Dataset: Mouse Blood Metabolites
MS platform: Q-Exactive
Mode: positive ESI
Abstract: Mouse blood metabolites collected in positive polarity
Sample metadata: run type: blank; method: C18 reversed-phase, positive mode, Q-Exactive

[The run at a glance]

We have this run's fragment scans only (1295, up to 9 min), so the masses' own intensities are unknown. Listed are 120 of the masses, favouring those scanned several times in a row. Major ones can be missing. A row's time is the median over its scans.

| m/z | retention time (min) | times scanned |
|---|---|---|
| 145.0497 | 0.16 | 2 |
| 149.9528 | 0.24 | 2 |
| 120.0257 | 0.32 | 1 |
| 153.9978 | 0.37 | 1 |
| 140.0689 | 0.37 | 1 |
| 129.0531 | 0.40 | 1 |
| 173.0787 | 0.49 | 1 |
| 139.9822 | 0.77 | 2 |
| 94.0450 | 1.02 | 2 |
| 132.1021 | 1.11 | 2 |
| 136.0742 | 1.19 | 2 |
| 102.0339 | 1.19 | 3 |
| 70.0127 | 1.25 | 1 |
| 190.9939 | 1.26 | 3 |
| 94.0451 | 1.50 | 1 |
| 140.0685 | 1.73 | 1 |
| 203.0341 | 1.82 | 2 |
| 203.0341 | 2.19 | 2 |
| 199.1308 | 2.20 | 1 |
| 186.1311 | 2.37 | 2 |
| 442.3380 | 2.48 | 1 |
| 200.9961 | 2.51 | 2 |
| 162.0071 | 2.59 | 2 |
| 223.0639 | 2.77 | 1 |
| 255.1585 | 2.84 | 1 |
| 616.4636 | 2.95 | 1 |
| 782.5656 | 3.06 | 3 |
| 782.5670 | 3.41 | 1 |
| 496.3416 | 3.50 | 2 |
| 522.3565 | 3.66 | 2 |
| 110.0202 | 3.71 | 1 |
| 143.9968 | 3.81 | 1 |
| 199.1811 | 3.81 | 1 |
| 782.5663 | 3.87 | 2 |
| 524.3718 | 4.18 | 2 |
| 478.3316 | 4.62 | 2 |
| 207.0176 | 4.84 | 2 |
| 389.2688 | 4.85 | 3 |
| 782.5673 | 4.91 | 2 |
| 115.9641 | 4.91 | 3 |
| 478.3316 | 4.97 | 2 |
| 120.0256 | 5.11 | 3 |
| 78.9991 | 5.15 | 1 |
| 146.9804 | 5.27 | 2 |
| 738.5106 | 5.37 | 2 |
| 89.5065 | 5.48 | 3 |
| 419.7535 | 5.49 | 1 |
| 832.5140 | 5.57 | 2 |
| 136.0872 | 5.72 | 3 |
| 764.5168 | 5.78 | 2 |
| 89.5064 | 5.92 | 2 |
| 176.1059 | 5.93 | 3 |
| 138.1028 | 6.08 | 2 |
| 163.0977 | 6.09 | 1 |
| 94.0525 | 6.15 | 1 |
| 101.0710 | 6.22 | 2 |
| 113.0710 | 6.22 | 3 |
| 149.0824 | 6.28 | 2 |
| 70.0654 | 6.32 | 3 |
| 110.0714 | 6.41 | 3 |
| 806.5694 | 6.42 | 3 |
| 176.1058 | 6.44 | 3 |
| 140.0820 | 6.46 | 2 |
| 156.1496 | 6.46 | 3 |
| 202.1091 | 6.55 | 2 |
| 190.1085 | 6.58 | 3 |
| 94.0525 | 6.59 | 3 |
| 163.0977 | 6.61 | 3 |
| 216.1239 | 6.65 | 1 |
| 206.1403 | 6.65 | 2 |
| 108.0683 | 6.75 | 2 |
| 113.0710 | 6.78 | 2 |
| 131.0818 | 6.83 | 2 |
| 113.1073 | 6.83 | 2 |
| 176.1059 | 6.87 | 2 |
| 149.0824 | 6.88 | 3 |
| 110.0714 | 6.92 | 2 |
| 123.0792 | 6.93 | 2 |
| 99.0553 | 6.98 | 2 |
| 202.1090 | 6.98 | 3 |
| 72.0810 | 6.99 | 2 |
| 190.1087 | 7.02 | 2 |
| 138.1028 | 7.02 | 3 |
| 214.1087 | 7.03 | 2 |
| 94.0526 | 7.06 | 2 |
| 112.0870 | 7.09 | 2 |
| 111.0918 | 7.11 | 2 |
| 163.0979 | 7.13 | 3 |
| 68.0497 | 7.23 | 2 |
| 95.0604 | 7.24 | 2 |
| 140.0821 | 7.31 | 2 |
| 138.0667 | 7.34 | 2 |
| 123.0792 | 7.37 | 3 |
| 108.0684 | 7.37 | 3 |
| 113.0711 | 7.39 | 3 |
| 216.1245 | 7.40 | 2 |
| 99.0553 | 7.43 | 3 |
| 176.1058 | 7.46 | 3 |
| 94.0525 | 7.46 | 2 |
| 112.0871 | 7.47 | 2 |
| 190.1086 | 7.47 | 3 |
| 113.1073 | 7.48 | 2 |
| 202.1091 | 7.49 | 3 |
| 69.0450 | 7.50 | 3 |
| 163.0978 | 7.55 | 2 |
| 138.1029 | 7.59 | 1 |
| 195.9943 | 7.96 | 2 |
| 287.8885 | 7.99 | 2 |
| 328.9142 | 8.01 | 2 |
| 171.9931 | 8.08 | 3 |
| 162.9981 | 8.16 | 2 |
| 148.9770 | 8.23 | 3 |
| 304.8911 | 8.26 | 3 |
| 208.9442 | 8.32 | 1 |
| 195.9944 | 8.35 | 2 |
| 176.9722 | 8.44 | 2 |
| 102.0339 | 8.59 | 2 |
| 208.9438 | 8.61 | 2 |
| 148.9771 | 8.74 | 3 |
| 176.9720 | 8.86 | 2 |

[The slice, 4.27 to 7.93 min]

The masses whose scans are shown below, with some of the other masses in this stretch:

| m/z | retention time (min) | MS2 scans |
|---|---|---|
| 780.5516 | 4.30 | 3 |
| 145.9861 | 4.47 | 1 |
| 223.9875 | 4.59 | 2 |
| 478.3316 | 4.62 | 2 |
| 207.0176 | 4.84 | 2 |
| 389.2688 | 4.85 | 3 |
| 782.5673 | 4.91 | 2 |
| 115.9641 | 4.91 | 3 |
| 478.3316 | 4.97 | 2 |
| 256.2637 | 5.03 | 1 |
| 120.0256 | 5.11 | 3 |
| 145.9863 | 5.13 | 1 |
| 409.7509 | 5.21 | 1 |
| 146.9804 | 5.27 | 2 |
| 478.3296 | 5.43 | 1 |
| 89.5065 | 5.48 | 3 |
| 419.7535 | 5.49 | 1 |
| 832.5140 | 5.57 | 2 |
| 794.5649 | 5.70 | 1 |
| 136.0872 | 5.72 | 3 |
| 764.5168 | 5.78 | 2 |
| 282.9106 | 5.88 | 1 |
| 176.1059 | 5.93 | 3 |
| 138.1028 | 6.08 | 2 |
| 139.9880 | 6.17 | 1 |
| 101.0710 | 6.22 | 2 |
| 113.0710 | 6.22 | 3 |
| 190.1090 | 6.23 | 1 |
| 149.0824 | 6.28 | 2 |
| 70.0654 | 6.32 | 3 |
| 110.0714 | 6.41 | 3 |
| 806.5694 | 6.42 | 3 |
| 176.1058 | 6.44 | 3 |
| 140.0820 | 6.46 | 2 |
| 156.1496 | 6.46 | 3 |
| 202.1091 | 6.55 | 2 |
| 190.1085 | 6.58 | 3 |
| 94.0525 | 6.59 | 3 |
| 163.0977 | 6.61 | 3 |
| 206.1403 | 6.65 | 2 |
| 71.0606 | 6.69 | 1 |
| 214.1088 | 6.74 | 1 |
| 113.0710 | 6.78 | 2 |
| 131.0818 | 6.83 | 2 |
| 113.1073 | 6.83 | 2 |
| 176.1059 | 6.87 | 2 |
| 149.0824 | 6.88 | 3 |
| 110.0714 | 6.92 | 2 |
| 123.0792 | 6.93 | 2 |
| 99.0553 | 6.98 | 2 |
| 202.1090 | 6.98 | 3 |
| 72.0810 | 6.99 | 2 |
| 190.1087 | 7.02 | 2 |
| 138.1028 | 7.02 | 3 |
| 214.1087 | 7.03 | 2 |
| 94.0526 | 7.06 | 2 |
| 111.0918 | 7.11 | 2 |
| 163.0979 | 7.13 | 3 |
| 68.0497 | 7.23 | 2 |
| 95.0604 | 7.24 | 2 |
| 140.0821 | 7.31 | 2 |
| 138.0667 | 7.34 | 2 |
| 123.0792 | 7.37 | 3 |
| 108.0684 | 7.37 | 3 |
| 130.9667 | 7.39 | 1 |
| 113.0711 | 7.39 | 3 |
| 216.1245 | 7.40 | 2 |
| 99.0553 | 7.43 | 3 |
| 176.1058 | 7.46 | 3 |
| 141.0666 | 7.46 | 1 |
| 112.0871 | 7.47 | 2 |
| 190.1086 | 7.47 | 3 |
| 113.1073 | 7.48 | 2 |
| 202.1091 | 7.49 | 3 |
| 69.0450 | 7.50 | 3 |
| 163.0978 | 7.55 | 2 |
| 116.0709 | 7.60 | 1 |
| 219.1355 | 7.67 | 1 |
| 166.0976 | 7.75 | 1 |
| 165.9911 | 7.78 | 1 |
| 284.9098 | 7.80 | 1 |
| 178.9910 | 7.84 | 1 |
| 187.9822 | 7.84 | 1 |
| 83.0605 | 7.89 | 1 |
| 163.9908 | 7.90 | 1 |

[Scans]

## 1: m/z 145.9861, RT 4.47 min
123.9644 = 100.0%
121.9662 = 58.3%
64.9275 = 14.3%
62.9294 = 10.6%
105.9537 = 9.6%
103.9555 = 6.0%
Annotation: Reads as inorganic or metal-containing ion. Confidence 0.80.

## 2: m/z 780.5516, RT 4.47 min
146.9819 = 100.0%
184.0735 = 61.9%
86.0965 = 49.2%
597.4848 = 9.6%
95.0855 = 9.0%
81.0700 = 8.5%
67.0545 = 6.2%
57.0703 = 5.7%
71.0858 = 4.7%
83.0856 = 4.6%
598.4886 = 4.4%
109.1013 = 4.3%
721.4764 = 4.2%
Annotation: Best ion formula, uncertain: C44H79NO8P+. Confidence 0.69. Class: Glycerophospholipids.
Assigned peaks:
- 57.0703: C4H9+
- 67.0545: C5H7+
- 71.0858: C5H11+
- 81.0700: C6H9+
- 83.0856: C6H11+
- 86.0965: C5H12N+
- 95.0855: C7H11+
- 109.1013: C8H13+
- 184.0735: C5H15NO4P+
- 597.4848: C32H70O7P+

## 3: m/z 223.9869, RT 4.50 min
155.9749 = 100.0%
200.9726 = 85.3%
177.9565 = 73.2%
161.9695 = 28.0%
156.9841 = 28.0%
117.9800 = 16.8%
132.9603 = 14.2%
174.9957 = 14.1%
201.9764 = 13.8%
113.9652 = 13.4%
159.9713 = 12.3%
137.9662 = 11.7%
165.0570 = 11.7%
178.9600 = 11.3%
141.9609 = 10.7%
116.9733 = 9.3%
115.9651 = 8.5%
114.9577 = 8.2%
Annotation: Reads as inorganic or metal-containing ion. Confidence 0.80.

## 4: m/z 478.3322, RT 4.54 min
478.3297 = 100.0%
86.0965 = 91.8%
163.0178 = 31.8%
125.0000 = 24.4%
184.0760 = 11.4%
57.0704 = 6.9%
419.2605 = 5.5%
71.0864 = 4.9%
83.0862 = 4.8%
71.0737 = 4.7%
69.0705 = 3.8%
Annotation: Small ions: 86.0965 C5H12N+, 83.0862 C6H11+, 57.0704 C4H9+. No formula scored well. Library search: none.

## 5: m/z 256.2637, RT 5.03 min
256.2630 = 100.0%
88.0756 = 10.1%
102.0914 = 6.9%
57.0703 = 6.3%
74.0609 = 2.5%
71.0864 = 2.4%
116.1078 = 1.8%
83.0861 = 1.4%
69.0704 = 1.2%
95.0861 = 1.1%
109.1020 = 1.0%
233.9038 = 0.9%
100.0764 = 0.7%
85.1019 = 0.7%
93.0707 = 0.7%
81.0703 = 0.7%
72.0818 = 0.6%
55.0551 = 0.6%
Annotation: [M+H]+ of C16H33NO; probably Palmitamide, CCCCCCCCCCCCCCCC(N)=O or a near isomer. Confidence 0.86. Class: Fatty Acyls.
Assigned peaks:
- 55.0551: C4H7+
- 57.0703: C4H9+
- 69.0704: C5H9+
- 71.0864: C5H11+
- 74.0609: C3H8NO+
- 81.0703: C6H9+
- 83.0861: C6H11+
- 85.1019: C6H13+
- 88.0756: C4H10NO+
- 93.0707: C7H9+
- 95.0861: C7H11+
- 100.0764: C5H10NO+
- 102.0914: C5H12NO+
- 109.1020: C8H13+
- 116.1078: C6H14NO+
- 256.2630: precursor

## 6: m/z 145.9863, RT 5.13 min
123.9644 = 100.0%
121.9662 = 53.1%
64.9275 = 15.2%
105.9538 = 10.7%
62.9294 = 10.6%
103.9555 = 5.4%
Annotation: Reads as inorganic or metal-containing ion. Confidence 0.80.

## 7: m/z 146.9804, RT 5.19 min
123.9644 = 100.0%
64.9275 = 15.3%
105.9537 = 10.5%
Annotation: Probably not a sample metabolite as such: magnesium adduct ion, MgC2H4N2O2Cl+. Confidence 0.69.

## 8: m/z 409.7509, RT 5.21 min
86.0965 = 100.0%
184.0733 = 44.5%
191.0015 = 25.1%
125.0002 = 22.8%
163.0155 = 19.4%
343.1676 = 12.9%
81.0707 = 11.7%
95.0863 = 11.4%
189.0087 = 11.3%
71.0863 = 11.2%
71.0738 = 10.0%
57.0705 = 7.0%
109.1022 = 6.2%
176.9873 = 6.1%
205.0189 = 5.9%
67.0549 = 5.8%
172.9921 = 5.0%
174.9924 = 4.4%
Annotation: Small ions: 86.0965 C5H12N+, 67.0549 C5H7+, 57.0705 C4H9+. No formula scored well. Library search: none.

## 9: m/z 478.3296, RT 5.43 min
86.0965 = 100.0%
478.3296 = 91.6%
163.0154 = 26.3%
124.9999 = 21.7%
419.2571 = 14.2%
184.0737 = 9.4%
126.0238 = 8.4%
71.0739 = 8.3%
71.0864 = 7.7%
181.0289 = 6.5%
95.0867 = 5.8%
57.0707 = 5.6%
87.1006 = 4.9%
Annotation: Probably LPC 16:0, C24H50NO7P, as [M+H-H2O]+. Confidence 0.81.
Assigned peaks:
- 57.0707: C4H9+
- 71.0864: C5H11+
- 86.0965: C5H12N+
- 124.9999: C2H6O4P+
- 163.0154: C5H8O4P+
- 184.0737: C5H15NO4P+
- 419.2571: C21H40O6P+ loss of C3H9N
- 478.3296: precursor

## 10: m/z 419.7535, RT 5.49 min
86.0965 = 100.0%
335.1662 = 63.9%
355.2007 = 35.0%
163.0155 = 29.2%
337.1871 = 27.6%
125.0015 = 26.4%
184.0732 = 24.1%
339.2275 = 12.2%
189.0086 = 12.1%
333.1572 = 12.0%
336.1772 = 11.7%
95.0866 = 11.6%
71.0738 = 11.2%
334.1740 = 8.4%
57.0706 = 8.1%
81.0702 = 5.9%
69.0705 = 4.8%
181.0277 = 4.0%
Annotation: Small ions: 86.0965 C5H12N+, 81.0702 C6H9+. No formula scored well. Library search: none.

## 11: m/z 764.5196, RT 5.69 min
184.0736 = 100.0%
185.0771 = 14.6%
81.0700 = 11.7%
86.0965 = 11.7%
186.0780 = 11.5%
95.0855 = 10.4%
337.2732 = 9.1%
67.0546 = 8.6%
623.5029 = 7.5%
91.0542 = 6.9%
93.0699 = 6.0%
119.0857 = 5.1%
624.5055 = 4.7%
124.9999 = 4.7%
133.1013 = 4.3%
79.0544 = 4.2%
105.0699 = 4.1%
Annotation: Best ion formula, uncertain: C43H75NO8P+. Confidence 0.76. Class: Glycerophospholipids.
Assigned peaks:
- 67.0546: C5H7+
- 79.0544: C6H7+
- 81.0700: C6H9+
- 86.0965: C5H12N+
- 91.0542: C7H7+
- 93.0699: C7H9+
- 95.0855: C7H11+
- 105.0699: C8H9+
- 119.0857: C9H11+
- 124.9999: C2H6O4P+
- 133.1013: C10H13+
- 184.0736: C5H15NO4P+
- 337.2732: C21H37O3+
- 623.5029: C41H67O4+

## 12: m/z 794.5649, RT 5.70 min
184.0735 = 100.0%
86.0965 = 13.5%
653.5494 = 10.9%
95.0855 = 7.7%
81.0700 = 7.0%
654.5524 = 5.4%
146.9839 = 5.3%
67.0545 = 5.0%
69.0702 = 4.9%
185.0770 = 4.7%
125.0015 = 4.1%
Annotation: Small ions: 95.0855 C7H11+, 86.0965 C5H12N+, 81.0700 C6H9+, 67.0545 C5H7+. No formula scored well. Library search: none.

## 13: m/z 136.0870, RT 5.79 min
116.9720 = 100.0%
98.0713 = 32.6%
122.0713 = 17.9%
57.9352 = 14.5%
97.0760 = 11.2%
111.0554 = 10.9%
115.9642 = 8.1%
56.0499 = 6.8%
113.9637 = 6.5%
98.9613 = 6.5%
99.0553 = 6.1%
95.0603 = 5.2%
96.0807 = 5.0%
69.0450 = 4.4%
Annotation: Ion formula C7H10N3+; adduct and structure open. A better scan would help confirm this. Much of the strong signal is not assigned to this ion.

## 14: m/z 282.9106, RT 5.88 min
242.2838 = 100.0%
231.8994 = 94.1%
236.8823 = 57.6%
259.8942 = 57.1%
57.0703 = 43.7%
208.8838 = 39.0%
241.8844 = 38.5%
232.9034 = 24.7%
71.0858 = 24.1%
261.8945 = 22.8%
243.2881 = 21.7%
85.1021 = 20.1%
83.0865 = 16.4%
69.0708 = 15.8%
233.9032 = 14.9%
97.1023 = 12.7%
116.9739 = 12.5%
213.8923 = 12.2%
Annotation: Reads as inorganic or metal-containing ion. A better scan would help confirm this. Confidence 0.78.

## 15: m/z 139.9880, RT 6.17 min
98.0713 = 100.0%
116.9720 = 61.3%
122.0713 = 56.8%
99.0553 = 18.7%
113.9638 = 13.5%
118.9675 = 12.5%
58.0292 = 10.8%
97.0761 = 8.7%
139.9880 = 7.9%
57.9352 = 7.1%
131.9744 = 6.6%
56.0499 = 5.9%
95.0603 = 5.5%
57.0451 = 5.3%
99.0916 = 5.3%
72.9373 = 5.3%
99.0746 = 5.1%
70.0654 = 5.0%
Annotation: No formula scored well. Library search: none.

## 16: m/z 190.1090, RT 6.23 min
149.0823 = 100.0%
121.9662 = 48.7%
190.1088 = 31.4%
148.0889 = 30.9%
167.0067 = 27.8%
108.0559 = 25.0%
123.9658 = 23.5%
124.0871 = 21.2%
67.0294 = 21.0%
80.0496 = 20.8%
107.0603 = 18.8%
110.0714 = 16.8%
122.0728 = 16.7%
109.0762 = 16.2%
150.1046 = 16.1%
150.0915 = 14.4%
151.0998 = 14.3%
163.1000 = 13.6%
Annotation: Best ion formula, uncertain: C9H12N5+. Confidence 0.66.
Assigned peaks:
- 67.0294: C3H3N2+
- 80.0496: C5H6N+
- 107.0603: C6H7N2+ loss of C3H5N3
- 108.0559: C5H6N3+ loss of C4H6N2
- 109.0762: C6H9N2+ loss of C3H3N3
- 110.0714: C5H8N3+ loss of C4H4N2
- 124.0871: C6H10N3+ loss of C3H2N2
- 149.0823: C7H9N4+ loss of C2H3N
- 190.1088: precursor

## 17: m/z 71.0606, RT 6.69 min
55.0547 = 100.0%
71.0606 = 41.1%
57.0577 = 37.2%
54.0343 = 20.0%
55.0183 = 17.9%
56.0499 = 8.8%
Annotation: C3H7N2+; most likely C3H6N2 as [M+H]+. No structure assigned.

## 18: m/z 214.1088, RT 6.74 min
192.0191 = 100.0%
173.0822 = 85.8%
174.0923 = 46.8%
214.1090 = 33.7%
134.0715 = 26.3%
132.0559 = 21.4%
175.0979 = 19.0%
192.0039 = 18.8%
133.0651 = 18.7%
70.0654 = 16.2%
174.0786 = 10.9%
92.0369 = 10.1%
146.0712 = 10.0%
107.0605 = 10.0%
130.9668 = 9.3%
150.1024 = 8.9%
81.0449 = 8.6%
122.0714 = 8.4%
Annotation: Ion formula C11H12N5+; adduct and structure open. A better scan would help confirm this. Confidence 0.94.
Assigned peaks:
- 70.0654: C4H8N+
- 81.0449: C4H5N2+
- 92.0369: C5H4N2+•
- 107.0605: C6H7N2+
- 122.0714: C6H8N3+ loss of C5H4N2
- 132.0559: C7H6N3+ loss of C4H6N2
- 134.0715: C7H8N3+ loss of C4H4N2
- 146.0712: C8H8N3+ loss of C3H4N2
- 173.0822: C9H9N4+ loss of C2H3N
- 214.1090: precursor

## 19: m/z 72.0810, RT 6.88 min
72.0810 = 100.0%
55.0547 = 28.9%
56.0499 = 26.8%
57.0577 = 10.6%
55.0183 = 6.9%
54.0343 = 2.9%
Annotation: C4H10N+; most likely C4H9N as [M+H]+. No structure assigned. Confidence 0.91.
Structure candidates for C4H9N [M+H]+, most likely first:
- Pyrrolidine, C1CCNC1: 0.26
- 3-Buten-1-amine, C=CCCN: 0.08
- cyclopropyl(methanidyl)azanium, [CH2-][NH2+]C1CC1: 0.03
- none of these: 0.63
Assigned peaks:
- 55.0547: C4H7+ loss of NH3
- 56.0499: C3H6N+ loss of CH4
- 72.0810: precursor

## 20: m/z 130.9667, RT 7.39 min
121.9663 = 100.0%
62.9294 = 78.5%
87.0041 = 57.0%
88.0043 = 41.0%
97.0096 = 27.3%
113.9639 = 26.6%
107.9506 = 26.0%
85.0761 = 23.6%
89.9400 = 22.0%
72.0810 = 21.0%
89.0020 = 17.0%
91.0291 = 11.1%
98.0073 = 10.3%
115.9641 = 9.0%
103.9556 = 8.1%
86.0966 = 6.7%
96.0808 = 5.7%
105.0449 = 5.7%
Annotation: Probably not a sample metabolite as such: copper adduct ion, CuC3H4N2+. A better scan would help confirm this. Confidence 0.91.

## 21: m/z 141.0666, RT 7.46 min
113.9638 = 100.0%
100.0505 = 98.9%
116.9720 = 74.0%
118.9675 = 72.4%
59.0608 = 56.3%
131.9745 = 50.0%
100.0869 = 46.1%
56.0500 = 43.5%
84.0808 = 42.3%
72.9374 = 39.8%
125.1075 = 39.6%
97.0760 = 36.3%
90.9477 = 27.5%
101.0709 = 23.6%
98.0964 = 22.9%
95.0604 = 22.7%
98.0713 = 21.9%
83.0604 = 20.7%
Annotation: Neutral losses: CO2 to 97.0760, CH2O2 to 95.0604. Small ions: 101.0709 C4H9N2O+, 97.0760 C5H9N2+, 95.0604 C5H7N2+, 83.0604 C4H7N2+, 59.0608 C2H7N2+, 56.0500 C3H6N+. No formula scored well. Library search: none.

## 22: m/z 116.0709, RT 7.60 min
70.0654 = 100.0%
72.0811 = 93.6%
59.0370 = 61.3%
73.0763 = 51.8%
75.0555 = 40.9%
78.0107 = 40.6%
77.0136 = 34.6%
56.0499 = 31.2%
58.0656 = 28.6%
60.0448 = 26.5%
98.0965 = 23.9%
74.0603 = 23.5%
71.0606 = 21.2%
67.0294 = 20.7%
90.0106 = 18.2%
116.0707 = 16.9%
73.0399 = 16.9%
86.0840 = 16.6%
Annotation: Tentatively Proline, O=C(O)C1CCCN1 (C5H9NO2, [M+H]+). Confidence 0.70.
Structure candidates for C5H9NO2 [M+H]+, most likely first:
- Proline, O=C(O)C1CCCN1: 0.70
- 2-(prop-1-enylamino)acetic acid, CC=CNCC(=O)O: 0.05
- none of these: 0.25
Assigned peaks:
- 56.0499: C3H6N+ loss of C2H4O2
- 58.0656: C3H8N+ loss of C2H2O2
- 60.0448: C2H6NO+ loss of C3H4O
- 70.0654: C4H8N+ loss of CH2O2
- 72.0811: C4H10N+ loss of CO2
- 74.0603: C3H8NO+ loss of C2H2O
- 116.0707: precursor

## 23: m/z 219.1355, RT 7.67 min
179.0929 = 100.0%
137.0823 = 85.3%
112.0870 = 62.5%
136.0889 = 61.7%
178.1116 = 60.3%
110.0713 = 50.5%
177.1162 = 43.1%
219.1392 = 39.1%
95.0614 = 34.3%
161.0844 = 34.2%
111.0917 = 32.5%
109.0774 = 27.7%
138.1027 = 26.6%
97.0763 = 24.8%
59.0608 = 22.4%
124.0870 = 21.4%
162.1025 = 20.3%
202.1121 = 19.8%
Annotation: Ion formula C10H15N6+; adduct and structure open. Confidence 0.97.
Assigned peaks:
- 59.0608: C2H7N2+
- 95.0614: C5H7N2+
- 97.0763: C5H9N2+
- 110.0713: C5H8N3+
- 111.0917: C6H11N2+
- 112.0870: C5H10N3+
- 124.0870: C6H10N3+ loss of C4H5N3
- 137.0823: C6H9N4+ loss of C4H6N2
- 138.1027: C7H12N3+ loss of C3H3N3
- 162.1025: C9H12N3+ loss of CH3N3

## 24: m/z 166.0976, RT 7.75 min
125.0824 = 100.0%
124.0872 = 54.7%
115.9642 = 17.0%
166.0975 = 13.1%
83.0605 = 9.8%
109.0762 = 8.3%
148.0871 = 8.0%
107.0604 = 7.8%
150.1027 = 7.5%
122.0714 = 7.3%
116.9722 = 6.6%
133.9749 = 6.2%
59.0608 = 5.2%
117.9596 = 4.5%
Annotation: Best ion formula, uncertain: C8H12N3O+. This spectrum alone may not be enough to confirm it.

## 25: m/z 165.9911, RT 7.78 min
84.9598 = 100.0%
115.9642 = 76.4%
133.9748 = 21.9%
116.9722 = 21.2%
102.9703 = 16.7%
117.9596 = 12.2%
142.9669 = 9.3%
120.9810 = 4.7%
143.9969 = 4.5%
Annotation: Reads as inorganic or metal-containing ion. Confidence 0.80.

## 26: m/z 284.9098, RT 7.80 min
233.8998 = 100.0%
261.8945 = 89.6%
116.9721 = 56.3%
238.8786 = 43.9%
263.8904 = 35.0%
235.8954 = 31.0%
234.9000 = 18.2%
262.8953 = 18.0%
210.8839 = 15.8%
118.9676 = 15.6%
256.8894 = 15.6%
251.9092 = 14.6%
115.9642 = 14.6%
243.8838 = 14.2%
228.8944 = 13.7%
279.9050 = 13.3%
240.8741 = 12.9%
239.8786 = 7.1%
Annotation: Reads as inorganic or metal-containing ion. Confidence 0.80.

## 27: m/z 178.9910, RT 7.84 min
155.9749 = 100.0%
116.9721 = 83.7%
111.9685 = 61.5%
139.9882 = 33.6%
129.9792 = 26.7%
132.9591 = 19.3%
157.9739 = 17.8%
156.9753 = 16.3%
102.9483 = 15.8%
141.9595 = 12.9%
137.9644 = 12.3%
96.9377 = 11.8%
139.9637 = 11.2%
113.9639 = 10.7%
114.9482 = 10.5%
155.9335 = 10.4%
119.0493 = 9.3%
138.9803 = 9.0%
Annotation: Reads as inorganic or metal-containing ion. Confidence 0.80.

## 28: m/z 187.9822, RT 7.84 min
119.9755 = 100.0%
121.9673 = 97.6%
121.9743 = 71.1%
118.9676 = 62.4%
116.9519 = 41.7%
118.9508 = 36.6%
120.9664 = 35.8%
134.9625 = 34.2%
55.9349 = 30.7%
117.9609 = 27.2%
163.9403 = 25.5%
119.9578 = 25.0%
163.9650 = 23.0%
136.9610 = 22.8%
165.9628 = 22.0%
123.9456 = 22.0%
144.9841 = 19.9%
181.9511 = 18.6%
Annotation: Reads as inorganic or metal-containing ion. Confidence 0.80.

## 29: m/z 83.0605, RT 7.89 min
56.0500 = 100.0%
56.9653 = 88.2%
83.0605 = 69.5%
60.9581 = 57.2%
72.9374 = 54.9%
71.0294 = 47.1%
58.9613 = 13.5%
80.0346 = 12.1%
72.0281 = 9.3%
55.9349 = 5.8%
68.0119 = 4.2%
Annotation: Ion formula C4H7N2+; adduct and structure open. A better scan would help confirm this. Much of the strong signal is not assigned to this ion.

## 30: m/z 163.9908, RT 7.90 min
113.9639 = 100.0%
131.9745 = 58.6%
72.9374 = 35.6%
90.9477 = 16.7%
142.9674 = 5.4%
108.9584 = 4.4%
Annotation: Reads as inorganic or metal-containing ion. Confidence 0.80.

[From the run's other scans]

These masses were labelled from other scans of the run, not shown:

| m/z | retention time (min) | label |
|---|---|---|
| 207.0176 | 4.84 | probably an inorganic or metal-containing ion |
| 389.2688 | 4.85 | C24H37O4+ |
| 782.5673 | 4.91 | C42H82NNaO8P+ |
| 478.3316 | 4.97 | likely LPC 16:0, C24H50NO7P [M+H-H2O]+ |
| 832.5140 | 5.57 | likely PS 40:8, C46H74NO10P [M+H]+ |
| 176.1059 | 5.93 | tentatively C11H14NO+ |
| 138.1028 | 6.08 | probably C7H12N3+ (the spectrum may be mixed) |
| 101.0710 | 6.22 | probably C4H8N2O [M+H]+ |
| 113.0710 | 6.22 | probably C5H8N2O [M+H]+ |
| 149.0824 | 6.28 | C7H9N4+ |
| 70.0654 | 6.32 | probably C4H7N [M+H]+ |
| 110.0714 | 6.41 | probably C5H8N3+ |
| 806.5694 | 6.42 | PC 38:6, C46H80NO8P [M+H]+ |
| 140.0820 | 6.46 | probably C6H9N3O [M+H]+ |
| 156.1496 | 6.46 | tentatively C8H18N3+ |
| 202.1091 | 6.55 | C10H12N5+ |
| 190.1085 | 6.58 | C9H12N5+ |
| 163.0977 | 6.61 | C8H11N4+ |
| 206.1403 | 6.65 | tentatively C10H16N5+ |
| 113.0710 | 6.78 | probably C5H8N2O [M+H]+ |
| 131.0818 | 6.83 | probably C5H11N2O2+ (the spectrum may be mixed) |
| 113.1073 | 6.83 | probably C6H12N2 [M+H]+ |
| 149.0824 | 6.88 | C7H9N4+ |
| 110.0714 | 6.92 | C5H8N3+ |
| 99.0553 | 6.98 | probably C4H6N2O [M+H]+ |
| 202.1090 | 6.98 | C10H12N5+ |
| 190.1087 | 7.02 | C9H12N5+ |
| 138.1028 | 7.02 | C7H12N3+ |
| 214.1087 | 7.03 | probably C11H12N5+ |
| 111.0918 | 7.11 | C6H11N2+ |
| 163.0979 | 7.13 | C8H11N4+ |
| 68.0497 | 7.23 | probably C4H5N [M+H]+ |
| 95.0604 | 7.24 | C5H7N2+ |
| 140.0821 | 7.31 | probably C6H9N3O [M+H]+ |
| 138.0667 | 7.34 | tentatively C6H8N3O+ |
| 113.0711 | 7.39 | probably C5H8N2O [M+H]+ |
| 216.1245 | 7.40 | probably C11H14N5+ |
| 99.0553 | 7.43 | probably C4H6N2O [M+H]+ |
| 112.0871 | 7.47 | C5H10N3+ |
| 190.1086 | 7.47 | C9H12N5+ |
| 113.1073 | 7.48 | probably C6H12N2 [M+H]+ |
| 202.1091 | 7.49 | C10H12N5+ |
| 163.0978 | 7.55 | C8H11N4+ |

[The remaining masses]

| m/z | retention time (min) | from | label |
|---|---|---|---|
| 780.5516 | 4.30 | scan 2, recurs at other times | tentatively C44H79NO8P+ (perhaps background, or a peak's tail) |
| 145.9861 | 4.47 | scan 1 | probably an inorganic or metal-containing ion |
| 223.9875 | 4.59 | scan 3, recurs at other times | probably an inorganic or metal-containing ion (perhaps background, or a peak's tail) |
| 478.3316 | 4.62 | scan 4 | not assigned |
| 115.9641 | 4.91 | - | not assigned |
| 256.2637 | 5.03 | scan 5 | likely Palmitamide or an isomer, C16H33NO [M+H]+, usually a lab contaminant |
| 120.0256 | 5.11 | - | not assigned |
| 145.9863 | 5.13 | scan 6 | probably an inorganic or metal-containing ion |
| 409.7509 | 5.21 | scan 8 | not assigned |
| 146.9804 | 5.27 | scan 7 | probably a magnesium adduct ion |
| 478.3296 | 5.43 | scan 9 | likely LPC 16:0, C24H50NO7P [M+H-H2O]+ |
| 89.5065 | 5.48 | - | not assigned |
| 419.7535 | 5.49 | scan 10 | not assigned |
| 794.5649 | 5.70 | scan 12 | not assigned |
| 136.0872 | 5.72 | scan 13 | probably C7H10N3+ (the spectrum may be mixed) |
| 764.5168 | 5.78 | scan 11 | tentatively C43H75NO8P+ |
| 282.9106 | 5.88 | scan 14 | probably an inorganic or metal-containing ion |
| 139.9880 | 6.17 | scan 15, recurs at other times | not assigned (perhaps background, or a peak's tail) |
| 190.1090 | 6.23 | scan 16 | tentatively C9H12N5+ |
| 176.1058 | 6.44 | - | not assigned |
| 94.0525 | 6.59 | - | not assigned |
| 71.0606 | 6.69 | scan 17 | probably C3H6N2 [M+H]+ |
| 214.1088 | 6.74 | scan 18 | probably C11H12N5+ |
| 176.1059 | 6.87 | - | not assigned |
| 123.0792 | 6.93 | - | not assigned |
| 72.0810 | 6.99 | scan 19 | probably C4H9N [M+H]+ |
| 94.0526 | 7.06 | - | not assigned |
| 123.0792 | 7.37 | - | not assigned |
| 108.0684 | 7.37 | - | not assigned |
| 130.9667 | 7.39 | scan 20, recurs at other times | probably a copper adduct ion (perhaps background, or a peak's tail) |
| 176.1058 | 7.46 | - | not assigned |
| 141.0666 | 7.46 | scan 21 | not assigned |
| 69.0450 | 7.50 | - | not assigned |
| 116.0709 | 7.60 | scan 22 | tentatively Proline, C5H9NO2 [M+H]+ |
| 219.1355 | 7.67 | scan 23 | C10H15N6+ |
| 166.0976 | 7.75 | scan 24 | tentatively C8H12N3O+ |
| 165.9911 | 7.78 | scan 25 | probably an inorganic or metal-containing ion |
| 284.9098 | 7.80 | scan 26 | probably an inorganic or metal-containing ion |
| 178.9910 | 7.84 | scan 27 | probably an inorganic or metal-containing ion |
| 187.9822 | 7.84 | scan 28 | probably an inorganic or metal-containing ion |
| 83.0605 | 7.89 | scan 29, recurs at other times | probably C4H7N2+ (the spectrum may be mixed) (perhaps background, or a peak's tail) |
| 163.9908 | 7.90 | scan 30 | probably an inorganic or metal-containing ion |